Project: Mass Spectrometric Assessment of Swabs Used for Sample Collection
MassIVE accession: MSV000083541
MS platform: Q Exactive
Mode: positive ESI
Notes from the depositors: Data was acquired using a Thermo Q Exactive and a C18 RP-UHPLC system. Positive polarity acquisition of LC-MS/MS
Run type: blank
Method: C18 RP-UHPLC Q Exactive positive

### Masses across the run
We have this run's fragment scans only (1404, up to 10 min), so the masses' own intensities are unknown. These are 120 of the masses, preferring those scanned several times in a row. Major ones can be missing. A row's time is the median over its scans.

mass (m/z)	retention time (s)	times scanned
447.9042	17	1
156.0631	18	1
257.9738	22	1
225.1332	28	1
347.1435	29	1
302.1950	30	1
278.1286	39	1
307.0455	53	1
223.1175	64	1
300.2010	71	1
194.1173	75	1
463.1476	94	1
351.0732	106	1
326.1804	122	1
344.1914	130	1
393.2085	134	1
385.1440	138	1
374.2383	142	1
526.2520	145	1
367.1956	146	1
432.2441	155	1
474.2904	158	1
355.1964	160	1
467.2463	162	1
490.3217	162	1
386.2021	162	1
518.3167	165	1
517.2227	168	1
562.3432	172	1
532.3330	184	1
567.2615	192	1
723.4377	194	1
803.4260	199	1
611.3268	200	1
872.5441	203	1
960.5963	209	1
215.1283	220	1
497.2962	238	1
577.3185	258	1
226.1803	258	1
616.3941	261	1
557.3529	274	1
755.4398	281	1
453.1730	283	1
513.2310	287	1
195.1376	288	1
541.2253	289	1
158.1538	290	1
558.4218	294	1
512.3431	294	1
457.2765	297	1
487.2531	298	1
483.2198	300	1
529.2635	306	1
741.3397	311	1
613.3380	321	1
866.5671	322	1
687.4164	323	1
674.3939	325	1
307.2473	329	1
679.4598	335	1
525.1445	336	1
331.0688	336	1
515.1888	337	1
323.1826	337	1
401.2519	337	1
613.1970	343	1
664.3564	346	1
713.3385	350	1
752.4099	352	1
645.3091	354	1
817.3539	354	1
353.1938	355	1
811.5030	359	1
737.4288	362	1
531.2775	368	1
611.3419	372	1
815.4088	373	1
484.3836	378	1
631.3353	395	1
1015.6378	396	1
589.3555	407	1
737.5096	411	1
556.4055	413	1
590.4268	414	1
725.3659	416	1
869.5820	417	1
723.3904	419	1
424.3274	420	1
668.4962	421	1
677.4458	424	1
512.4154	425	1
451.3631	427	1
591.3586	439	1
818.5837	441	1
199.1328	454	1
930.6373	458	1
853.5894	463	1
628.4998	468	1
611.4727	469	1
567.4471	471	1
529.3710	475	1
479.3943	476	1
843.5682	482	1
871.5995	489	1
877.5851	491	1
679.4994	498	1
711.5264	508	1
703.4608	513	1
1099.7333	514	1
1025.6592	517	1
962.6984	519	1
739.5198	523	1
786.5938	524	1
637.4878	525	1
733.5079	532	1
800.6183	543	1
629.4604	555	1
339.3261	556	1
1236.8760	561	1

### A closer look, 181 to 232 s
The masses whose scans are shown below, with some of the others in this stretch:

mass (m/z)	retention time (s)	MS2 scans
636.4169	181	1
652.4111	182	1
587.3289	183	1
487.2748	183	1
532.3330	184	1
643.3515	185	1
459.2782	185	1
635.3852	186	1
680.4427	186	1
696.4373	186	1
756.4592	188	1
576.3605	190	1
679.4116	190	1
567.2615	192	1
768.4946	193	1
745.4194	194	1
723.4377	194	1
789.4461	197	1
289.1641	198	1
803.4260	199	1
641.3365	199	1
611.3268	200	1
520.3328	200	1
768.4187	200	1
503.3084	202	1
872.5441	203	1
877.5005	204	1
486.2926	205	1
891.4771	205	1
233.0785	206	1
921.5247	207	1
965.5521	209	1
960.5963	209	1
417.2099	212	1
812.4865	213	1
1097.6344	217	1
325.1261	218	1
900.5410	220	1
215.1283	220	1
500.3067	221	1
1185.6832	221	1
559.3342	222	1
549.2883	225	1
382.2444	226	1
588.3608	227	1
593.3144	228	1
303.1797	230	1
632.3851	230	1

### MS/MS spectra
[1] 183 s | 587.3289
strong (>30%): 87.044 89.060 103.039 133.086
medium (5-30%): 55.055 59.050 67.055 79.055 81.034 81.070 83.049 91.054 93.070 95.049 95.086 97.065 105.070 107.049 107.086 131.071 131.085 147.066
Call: C26H51O14+; most likely C26H50O14 as [M+H]+. No structure assigned. Estimated probability 0.80.
Structure candidates, most likely first:
CC(C)(C)OC(=O)COCCOCCOCCOCCOCCOCCOCCOCCOCCOCC(=O)O as [M+H]+ (0.18)
O=C(CO)OCCOCCOCCOCCOCCOCCOCCOCCOCCOCCOCCOCCO as [M+H-H2O]+ (0.04)
something else (0.78)
Peaks:
55.055 C4H7+
59.050 C3H7O+
67.055 C5H7+
79.055 C6H7+
81.034 C5H5O+
81.070 C6H9+
83.049 C5H7O+
87.044 C4H7O2+
89.060 C4H9O2+
91.054 C7H7+
93.070 C7H9+
95.049 C6H7O+
95.086 C7H11+
97.065 C6H9O+
103.039 C4H7O3+
105.070 C8H9+
107.049 C7H7O+
107.086 C8H11+
131.071 C6H11O3+
131.085 C10H11+
147.066 C6H11O4+

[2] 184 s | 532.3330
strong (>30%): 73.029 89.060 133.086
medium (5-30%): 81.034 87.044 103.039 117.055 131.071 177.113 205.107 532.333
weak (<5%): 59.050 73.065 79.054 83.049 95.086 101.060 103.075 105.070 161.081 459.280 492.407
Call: Best ion formula, uncertain: C23H50NO12+. Estimated probability 0.59.
Structure candidates for C23H46O12 [M+NH4]+, most likely first:
CCOC(=O)CCOCCOCCOCCOCCOCCOCCOCCOCCOCCO (0.18)
OCCOCCOCCOCCOCCOCCOCCOCCOCCOCCOCC1CO1 (0.17)
O=CCCOCCOCCOCCOCCOCCOCCOCCOCCOCCOCCO (in silico) (0.04)
something else (0.61)
Peaks:
73.029 C3H5O2+
81.034 C5H5O+
83.049 C5H7O+
87.044 C4H7O2+
89.060 C4H9O2+
103.039 C4H7O3+
117.055 C5H9O3+
131.071 C6H11O3+
205.107 C9H17O5+
532.333 precursor

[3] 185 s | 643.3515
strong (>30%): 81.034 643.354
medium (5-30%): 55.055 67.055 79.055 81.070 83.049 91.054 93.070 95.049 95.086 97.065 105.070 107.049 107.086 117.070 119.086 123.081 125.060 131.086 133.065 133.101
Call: Best ion formula, uncertain: C27H56NaO15+. Another ion of the same compound would help confirm this. Estimated probability 0.54.
Peaks:
55.055 C4H7+
67.055 C5H7+
79.055 C6H7+
81.034 C5H5O+
81.070 C6H9+
83.049 C5H7O+
91.054 C7H7+
93.070 C7H9+
95.049 C6H7O+
95.086 C7H11+
97.065 C6H9O+
105.070 C8H9+
107.049 C7H7O+
107.086 C8H11+
117.070 C9H9+
119.086 C9H11+
123.081 C8H11O+
125.060 C7H9O2+
131.086 C10H11+
133.065 C9H9O+
643.354 precursor

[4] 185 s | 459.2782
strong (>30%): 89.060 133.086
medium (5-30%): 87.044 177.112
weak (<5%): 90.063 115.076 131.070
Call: Tentatively decaethylene glycol, OCCOCCOCCOCCOCCOCCOCCOCCOCCOCCO (C20H42O11, [M+H]+). Estimated probability 0.58.
Structure candidates for C20H42O11 [M+H]+, most likely first:
decaethylene glycol, OCCOCCOCCOCCOCCOCCOCCOCCOCCOCCO (0.58)
something else (0.42)
Peaks:
87.044 C4H7O2+
89.060 C4H9O2+
115.076 C6H11O2+

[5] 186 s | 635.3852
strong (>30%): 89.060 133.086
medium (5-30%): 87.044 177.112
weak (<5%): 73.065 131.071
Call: [M+H]+ of C28H58O15; probably HO-PEG14-OH, OCCOCCOCCOCCOCCOCCOCCOCCOCCOCCOCCOCCOCCOCCO or a near isomer. Estimated probability 0.81.
Structure candidates for C28H58O15 [M+H]+, most likely first:
HO-PEG14-OH, OCCOCCOCCOCCOCCOCCOCCOCCOCCOCCOCCOCCOCCOCCO (0.42)
something else (0.58)
Peaks:
87.044 C4H7O2+
89.060 C4H9O2+
131.071 C6H11O3+

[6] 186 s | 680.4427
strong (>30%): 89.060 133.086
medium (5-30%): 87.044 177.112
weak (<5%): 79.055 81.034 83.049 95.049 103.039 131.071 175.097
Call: C30H66NO15+; most likely C30H62O15 as [M+NH4]+. No structure assigned. Estimated probability 0.87.
Structure candidates for C30H62O15 [M+NH4]+, most likely first:
CCOCCOCCOCCOCCOCCOCCOCCOCCOCCOCCOCCOCCOCCOCCO (0.43)
OCCOCCOCCOCCOCCOCCOCCCCOCCOCCOCCOCCOCCOCCOCCO (0.17)
something else (0.40)
Peaks:
81.034 C5H5O+
87.044 C4H7O2+
89.060 C4H9O2+
131.071 C6H11O3+

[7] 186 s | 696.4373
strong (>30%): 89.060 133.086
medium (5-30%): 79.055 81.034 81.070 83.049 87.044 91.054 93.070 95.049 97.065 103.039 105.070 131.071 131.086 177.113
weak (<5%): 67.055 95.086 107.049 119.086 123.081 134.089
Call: Tentatively HO-PEG15-OH, OCCOCCOCCOCCOCCOCCOCCOCCOCCOCCOCCOCCOCCOCCOCCO (C30H62O16, [M+NH4]+). Estimated probability 0.57.
Structure candidates for C30H62O16 [M+NH4]+, most likely first:
HO-PEG15-OH, OCCOCCOCCOCCOCCOCCOCCOCCOCCOCCOCCOCCOCCOCCOCCO (0.57)
something else (0.43)
Peaks:
79.055 C6H7+
81.034 C5H5O+
81.070 C6H9+
83.049 C5H7O+
87.044 C4H7O2+
89.060 C4H9O2+
91.054 C7H7+
93.070 C7H9+
95.049 C6H7O+
95.086 C7H11+
97.065 C6H9O+
103.039 C4H7O3+
105.070 C8H9+
107.049 C7H7O+
131.071 C6H11O3+
131.086 C10H11+

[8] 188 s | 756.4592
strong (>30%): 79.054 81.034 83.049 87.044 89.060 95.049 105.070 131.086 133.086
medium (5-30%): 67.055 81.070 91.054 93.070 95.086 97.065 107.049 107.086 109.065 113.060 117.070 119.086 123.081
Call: Fragments with one fitting formula: 131.086 C10H11+, 123.081 C8H11O+, 119.086 C9H11+, 117.070 C9H9+, 113.060 C6H9O2+, 109.065 C7H9O+, 107.086 C8H11+, 107.049 C7H7O+, 105.070 C8H9+, 97.065 C6H9O+, 95.086 C7H11+, 95.049 C6H7O+, 93.070 C7H9+, 91.054 C7H7+, 89.060 C4H9O2+, 87.044 C4H7O2+, 83.049 C5H7O+, 81.070 C6H9+, 81.034 C5H5O+, 79.054 C6H7+, 67.055 C5H7+. Often a marker: 91.054 (benzyl or tropylium), 89.060 (polyethylene glycol unit); isomers are possible. No formula scored well. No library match.

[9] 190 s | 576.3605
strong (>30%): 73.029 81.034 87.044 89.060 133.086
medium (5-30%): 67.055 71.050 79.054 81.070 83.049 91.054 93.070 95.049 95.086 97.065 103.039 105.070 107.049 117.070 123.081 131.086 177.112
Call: C25H54NO13+; most likely C25H50O13 as [M+NH4]+. No structure assigned. Estimated probability 0.94.
Structure candidates for C25H50O13 [M+NH4]+, most likely first:
CCOC(=O)CCOCCOCCOCCOCCOCCOCCOCCOCCOCCOCCO (0.34)
CCOCCOCCOCCOCCOCCOCCOCCOCCOCCOCCOCC(=O)OC (0.06)
something else (0.60)
Peaks:
67.055 C5H7+
71.050 C4H7O+
73.029 C3H5O2+
79.054 C6H7+
81.034 C5H5O+
81.070 C6H9+
83.049 C5H7O+
87.044 C4H7O2+
89.060 C4H9O2+
91.054 C7H7+
93.070 C7H9+
95.049 C6H7O+
95.086 C7H11+
97.065 C6H9O+
103.039 C4H7O3+
105.070 C8H9+
107.049 C7H7O+
117.070 C9H9+
123.081 C8H11O+
131.086 C10H11+

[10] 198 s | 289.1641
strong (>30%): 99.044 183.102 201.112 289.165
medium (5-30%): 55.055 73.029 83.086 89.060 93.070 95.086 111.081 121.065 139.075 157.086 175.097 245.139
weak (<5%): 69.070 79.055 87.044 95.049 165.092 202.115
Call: C14H25O6+; most likely C14H24O6 as [M+H]+. No structure assigned. Estimated probability 0.96.
Structure candidates for C14H24O6 [M+H]+, most likely first:
O=C1CCCCCCC(=O)OCCOCCOCCO1 (in silico) (0.16)
something else (0.84)
Peaks:
55.055 C4H7+
69.070 C5H9+
73.029 C3H5O2+
79.055 C6H7+
83.086 C6H11+
89.060 C4H9O2+
93.070 C7H9+ (loss of C7H16O6)
95.086 C7H11+ (loss of C7H14O6)
99.044 C5H7O2+ (loss of C9H18O4)
111.081 C7H11O+ (loss of C7H14O5)
121.065 C8H9O+
139.075 C8H11O2+ (loss of C6H14O4)
157.086 C8H13O3+ (loss of C6H12O3)
175.097 C8H15O4+ (loss of C6H10O2)
183.102 C10H15O3+ (loss of C4H10O3)
201.112 C10H17O4+ (loss of C4H8O2)
245.139 C12H21O5+ (loss of C2H4O)
289.165 precursor

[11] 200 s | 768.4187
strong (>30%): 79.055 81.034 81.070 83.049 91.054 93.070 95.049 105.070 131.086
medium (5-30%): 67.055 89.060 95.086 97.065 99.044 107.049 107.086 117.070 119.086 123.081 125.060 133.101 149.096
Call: Formula C39H58O14 ([M+NH4]+), rings plus double bonds: 11. No structure assigned.
Peaks:
67.055 C5H7+
79.055 C6H7+
81.034 C5H5O+
81.070 C6H9+
83.049 C5H7O+
89.060 C4H9O2+
91.054 C7H7+
93.070 C7H9+
95.049 C6H7O+
95.086 C7H11+
97.065 C6H9O+
99.044 C5H7O2+
105.070 C8H9+
107.049 C7H7O+
107.086 C8H11+
117.070 C9H9+
119.086 C9H11+
123.081 C8H11O+
125.060 C7H9O2+
131.086 C10H11+
149.096 C10H13O+

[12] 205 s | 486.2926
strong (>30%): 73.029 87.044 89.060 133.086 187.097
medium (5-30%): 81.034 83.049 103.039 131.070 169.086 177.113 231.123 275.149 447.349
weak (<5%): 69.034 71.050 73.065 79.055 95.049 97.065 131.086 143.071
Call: C21H44NO11+; most likely C21H40O11 as [M+NH4]+. No structure assigned. Estimated probability 0.91.
Peaks:
73.029 C3H5O2+
81.034 C5H5O+
83.049 C5H7O+
87.044 C4H7O2+
89.060 C4H9O2+
103.039 C4H7O3+
131.070 C6H11O3+
169.086 C9H13O3+
187.097 C9H15O4+
231.123 C11H19O5+

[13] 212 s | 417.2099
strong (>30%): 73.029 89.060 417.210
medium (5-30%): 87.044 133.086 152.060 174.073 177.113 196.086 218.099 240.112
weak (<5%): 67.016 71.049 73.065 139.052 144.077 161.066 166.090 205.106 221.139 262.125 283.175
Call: Fragments with one fitting formula: 89.060 C4H9O2+, 87.044 C4H7O2+, 73.029 C3H5O2+. Often a marker: 89.060 (polyethylene glycol unit); isomers are possible. No formula scored well. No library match.

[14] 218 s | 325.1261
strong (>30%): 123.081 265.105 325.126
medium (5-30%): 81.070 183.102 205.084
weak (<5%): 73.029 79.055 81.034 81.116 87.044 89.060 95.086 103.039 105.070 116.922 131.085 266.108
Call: C14H22NaO7+; most likely C14H22O7 as [M+Na]+. No structure assigned. Estimated probability 1.00.
Structure candidates for C14H22O7 [M+Na]+, most likely first:
(5,6-diacetyloxy-3,4-dimethyloxan-2-yl)methyl acetate, CC(=O)OCC1OC(OC(C)=O)C(OC(C)=O)C(C)C1C (0.19)
CC(=O)OCC(OC(C)=O)C1CCC(C(C)OC(C)=O)O1 (0.07)
(3,6-diacetyloxy-4,5-dimethyloxan-2-yl)methyl acetate, CC(=O)OCC1OC(OC(C)=O)C(C)C(C)C1OC(C)=O (0.06)
(3,4-diacetyloxy-5,6-dimethyloxan-2-yl)methyl acetate, CC(=O)OCC1OC(C)C(C)C(OC(C)=O)C1OC(C)=O (0.05)
(3,5-diacetyloxy-4,6-dimethyloxan-2-yl)methyl acetate, CC(=O)OCC1OC(C)C(OC(C)=O)C(C)C1OC(C)=O (0.05)
something else (0.58)
Peaks:
79.055 C6H7+
81.070 C6H9+
95.086 C7H11+
105.070 C8H9+
123.081 C8H11O+
183.102 C10H15O3+ (loss of C4H7NaO4)
205.084 C10H14NaO3+ (loss of C4H8O4)
265.105 C12H18NaO5+ (loss of C2H4O2)
325.126 precursor

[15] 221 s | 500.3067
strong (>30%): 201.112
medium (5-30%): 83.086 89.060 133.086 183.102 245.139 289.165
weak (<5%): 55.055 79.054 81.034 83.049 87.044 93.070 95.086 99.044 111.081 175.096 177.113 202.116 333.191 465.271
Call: C22H46NO11+; most likely C22H42O11 as [M+NH4]+. No structure assigned. Estimated probability 0.96.
Peaks:
83.086 C6H11+
87.044 C4H7O2+
89.060 C4H9O2+
111.081 C7H11O+
183.102 C10H15O3+
201.112 C10H17O4+
245.139 C12H21O5+
465.271 C22H41O10+ (loss of H2O + NH3)

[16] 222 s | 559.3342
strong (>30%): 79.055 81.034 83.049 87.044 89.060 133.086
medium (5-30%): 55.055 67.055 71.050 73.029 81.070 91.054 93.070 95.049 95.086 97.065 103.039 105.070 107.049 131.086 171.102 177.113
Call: Fragments with one fitting formula: 171.102 C9H15O3+, 131.086 C10H11+, 107.049 C7H7O+, 105.070 C8H9+, 103.039 C4H7O3+, 97.065 C6H9O+, 95.086 C7H11+, 95.049 C6H7O+, 93.070 C7H9+, 91.054 C7H7+, 89.060 C4H9O2+, 87.044 C4H7O2+, 83.049 C5H7O+, 81.070 C6H9+, 81.034 C5H5O+, 79.055 C6H7+, 73.029 C3H5O2+, 71.050 C4H7O+, 67.055 C5H7+, 55.055 C4H7+. Often a marker: 91.054 (benzyl or tropylium), 89.060 (polyethylene glycol unit); isomers are possible. Ranked ion formulas (unconfirmed): C26H47N4O9+ 0.17. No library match.

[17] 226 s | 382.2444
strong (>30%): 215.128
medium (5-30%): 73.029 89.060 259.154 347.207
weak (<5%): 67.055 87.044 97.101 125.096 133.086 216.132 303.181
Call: Precursor loses H2O + NH3 to 347.207. Fragments with one fitting formula: 89.060 C4H9O2+, 73.029 C3H5O2+. No formula scored well. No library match.

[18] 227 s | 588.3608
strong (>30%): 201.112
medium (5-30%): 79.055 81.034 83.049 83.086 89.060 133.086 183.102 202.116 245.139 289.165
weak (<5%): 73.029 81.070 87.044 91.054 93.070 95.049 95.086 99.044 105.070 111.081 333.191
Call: C26H54NO13+; most likely C26H50O13 as [M+NH4]+. No structure assigned. Estimated probability 0.95.
Structure candidates for C26H50O13 [M+NH4]+, most likely first:
O=C(CCCCCCC(=O)OCCOCCOCCOCCOCCO)OCCOCCOCCOCCO (in silico) (0.19)
something else (0.81)
Peaks:
79.055 C6H7+
81.034 C5H5O+
81.070 C6H9+
83.049 C5H7O+
83.086 C6H11+
89.060 C4H9O2+
93.070 C7H9+
95.049 C6H7O+
95.086 C7H11+
99.044 C5H7O2+
105.070 C8H9+
111.081 C7H11O+
183.102 C10H15O3+
201.112 C10H17O4+
245.139 C12H21O5+
289.165 C14H25O6+

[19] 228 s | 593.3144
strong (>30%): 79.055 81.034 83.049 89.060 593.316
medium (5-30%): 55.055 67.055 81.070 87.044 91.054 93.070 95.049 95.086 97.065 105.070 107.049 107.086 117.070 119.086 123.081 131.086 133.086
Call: Comes out with scan 18, and together they fit one molecule, C26H50O13, as [M+NH4]+ there and [M+Na]+ here. That would make the ion C26H50NaO13+.
Peaks:
55.055 C4H7+
67.055 C5H7+
79.055 C6H7+
81.034 C5H5O+
81.070 C6H9+
83.049 C5H7O+
87.044 C4H7O2+
89.060 C4H9O2+
91.054 C7H7+
93.070 C7H9+
95.049 C6H7O+
95.086 C7H11+
97.065 C6H9O+
105.070 C8H9+
107.049 C7H7O+
107.086 C8H11+
117.070 C9H9+
119.086 C9H11+
123.081 C8H11O+
131.086 C10H11+
593.316 precursor

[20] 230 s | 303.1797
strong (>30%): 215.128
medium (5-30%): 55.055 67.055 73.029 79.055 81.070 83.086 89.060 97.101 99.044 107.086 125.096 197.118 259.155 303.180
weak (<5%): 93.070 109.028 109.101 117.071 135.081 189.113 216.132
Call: C15H27O6+; most likely C15H26O6 as [M+H]+. No structure assigned. Estimated probability 0.90.
Structure candidates for C15H26O6 [M+H]+, most likely first:
O=C1CCCCCCCC(=O)OCCOCCOCCO1 (in silico) (0.17)
something else (0.83)
Peaks:
55.055 C4H7+
67.055 C5H7+
73.029 C3H5O2+
79.055 C6H7+
81.070 C6H9+
83.086 C6H11+
89.060 C4H9O2+
93.070 C7H9+
97.101 C7H13+
99.044 C5H7O2+
107.086 C8H11+ (loss of C7H16O6)
109.101 C8H13+ (loss of C7H14O6)
125.096 C8H13O+ (loss of C7H14O5)
197.118 C11H17O3+ (loss of C4H10O3)
215.128 C11H19O4+ (loss of C4H8O2)
259.155 C13H23O5+ (loss of C2H4O)
303.180 precursor

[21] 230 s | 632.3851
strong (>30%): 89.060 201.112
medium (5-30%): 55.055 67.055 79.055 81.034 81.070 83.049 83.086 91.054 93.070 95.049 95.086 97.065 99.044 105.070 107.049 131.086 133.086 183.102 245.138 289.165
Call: C28H58NO14+; most likely C28H54O14 as [M+NH4]+. No structure assigned. Estimated probability 0.96.
Peaks:
55.055 C4H7+
67.055 C5H7+
79.055 C6H7+
81.034 C5H5O+
81.070 C6H9+
83.049 C5H7O+
83.086 C6H11+
89.060 C4H9O2+
91.054 C7H7+
93.070 C7H9+
95.049 C6H7O+
95.086 C7H11+
97.065 C6H9O+
99.044 C5H7O2+
105.070 C8H9+
107.049 C7H7O+
131.086 C10H11+
183.102 C10H15O3+
201.112 C10H17O4+
245.138 C12H21O5+
289.165 C14H25O6+

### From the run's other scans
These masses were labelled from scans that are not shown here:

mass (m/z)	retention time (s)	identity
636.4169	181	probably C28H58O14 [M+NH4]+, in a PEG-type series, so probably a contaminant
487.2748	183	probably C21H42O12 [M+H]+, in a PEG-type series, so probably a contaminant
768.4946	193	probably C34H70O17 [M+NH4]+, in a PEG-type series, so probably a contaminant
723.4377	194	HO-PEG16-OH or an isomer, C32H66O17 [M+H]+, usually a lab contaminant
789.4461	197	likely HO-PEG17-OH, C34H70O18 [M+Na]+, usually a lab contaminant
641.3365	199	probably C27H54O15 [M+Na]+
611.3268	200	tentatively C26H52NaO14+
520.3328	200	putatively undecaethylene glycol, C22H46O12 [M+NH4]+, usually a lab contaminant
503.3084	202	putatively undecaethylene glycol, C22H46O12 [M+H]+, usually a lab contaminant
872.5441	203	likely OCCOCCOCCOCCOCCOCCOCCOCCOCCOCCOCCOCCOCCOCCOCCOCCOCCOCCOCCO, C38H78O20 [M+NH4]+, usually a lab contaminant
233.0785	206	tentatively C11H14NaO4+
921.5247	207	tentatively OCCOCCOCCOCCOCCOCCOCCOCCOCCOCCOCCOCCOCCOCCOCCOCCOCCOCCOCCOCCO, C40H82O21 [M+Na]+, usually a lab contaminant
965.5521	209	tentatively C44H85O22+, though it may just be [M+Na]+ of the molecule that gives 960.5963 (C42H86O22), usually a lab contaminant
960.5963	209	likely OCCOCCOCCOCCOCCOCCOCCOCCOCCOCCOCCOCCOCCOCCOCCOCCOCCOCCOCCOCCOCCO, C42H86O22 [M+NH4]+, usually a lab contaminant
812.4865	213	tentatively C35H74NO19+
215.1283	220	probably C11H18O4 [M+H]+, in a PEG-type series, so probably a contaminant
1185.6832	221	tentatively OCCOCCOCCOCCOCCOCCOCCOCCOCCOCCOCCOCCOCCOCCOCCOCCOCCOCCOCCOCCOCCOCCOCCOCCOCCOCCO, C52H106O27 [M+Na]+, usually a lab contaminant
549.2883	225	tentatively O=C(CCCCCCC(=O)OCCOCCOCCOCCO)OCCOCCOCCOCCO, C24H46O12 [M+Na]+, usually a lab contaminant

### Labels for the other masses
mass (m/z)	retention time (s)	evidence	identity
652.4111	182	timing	probably [M+NH4]+ of the molecule that gives 635.3852 (likely HO-PEG14-OH or an isomer), usually a lab contaminant
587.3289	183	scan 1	probably C26H50O14 [M+H]+
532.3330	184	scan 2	tentatively C23H50NO12+, in a PEG-type series, so probably a contaminant
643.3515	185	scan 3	tentatively C27H56NaO15+
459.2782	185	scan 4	tentatively decaethylene glycol, C20H42O11 [M+H]+, usually a lab contaminant
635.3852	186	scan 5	likely HO-PEG14-OH or an isomer, C28H58O15 [M+H]+, usually a lab contaminant
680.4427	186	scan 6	probably C30H62O15 [M+NH4]+, in a PEG-type series, so probably a contaminant
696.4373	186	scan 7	tentatively HO-PEG15-OH, C30H62O16 [M+NH4]+, usually a lab contaminant
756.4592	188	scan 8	unknown
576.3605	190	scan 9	probably C25H50O13 [M+NH4]+, in a PEG-type series, so probably a contaminant
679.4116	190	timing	probably [M+H]+ of the molecule that gives 696.4373 (tentatively HO-PEG15-OH), usually a lab contaminant
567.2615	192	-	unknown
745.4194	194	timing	probably [M+Na]+ of the molecule that gives 723.4377 (HO-PEG16-OH or an isomer), usually a lab contaminant
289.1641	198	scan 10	probably C14H24O6 [M+H]+
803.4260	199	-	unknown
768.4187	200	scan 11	probably C39H58O14 [M+NH4]+
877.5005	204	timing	probably [M+Na]+ of the molecule that gives 872.5441 (C38H78O20), usually a lab contaminant
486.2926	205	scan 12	probably C21H40O11 [M+NH4]+
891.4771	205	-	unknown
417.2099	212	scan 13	unknown
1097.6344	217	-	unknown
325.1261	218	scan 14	probably C14H22O7 [M+Na]+
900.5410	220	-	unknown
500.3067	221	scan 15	probably C22H42O11 [M+NH4]+
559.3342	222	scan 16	unknown
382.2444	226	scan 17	unknown
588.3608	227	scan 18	probably C26H50O13 [M+NH4]+
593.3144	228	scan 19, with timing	probably [M+Na]+ of the molecule that gives 588.3608 (C26H50O13)
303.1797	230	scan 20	probably C15H26O6 [M+H]+, in a PEG-type series, so probably a contaminant
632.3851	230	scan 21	probably C28H54O14 [M+NH4]+

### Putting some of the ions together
- At 186 s, 2 masses probably come from one molecule, likely HO-PEG14-OH or an isomer (C28H58O15), usually a lab contaminant: 635.3852 [M+H]+ and 652.4111 [M+NH4]+.
- At 186 s, 2 masses probably come from one molecule, tentatively HO-PEG15-OH (C30H62O16), usually a lab contaminant: 696.4373 [M+NH4]+ and 679.4116 [M+H]+.
- At 194 s, 2 masses probably come from one molecule, HO-PEG16-OH or an isomer (C32H66O17), usually a lab contaminant: 723.4377 [M+H]+ and 745.4194 [M+Na]+.
- At 203 s, 2 masses probably come from one molecule, likely OCCOCCOCCOCCOCCOCCOCCOCCOCCOCCOCCOCCOCCOCCOCCOCCOCCOCCOCCO (C38H78O20), usually a lab contaminant: 872.5441 [M+NH4]+ and 877.5005 [M+Na]+.
- At 227 s, 2 masses probably come from one molecule, C26H50O13: 588.3608 [M+NH4]+ and 593.3144 [M+Na]+.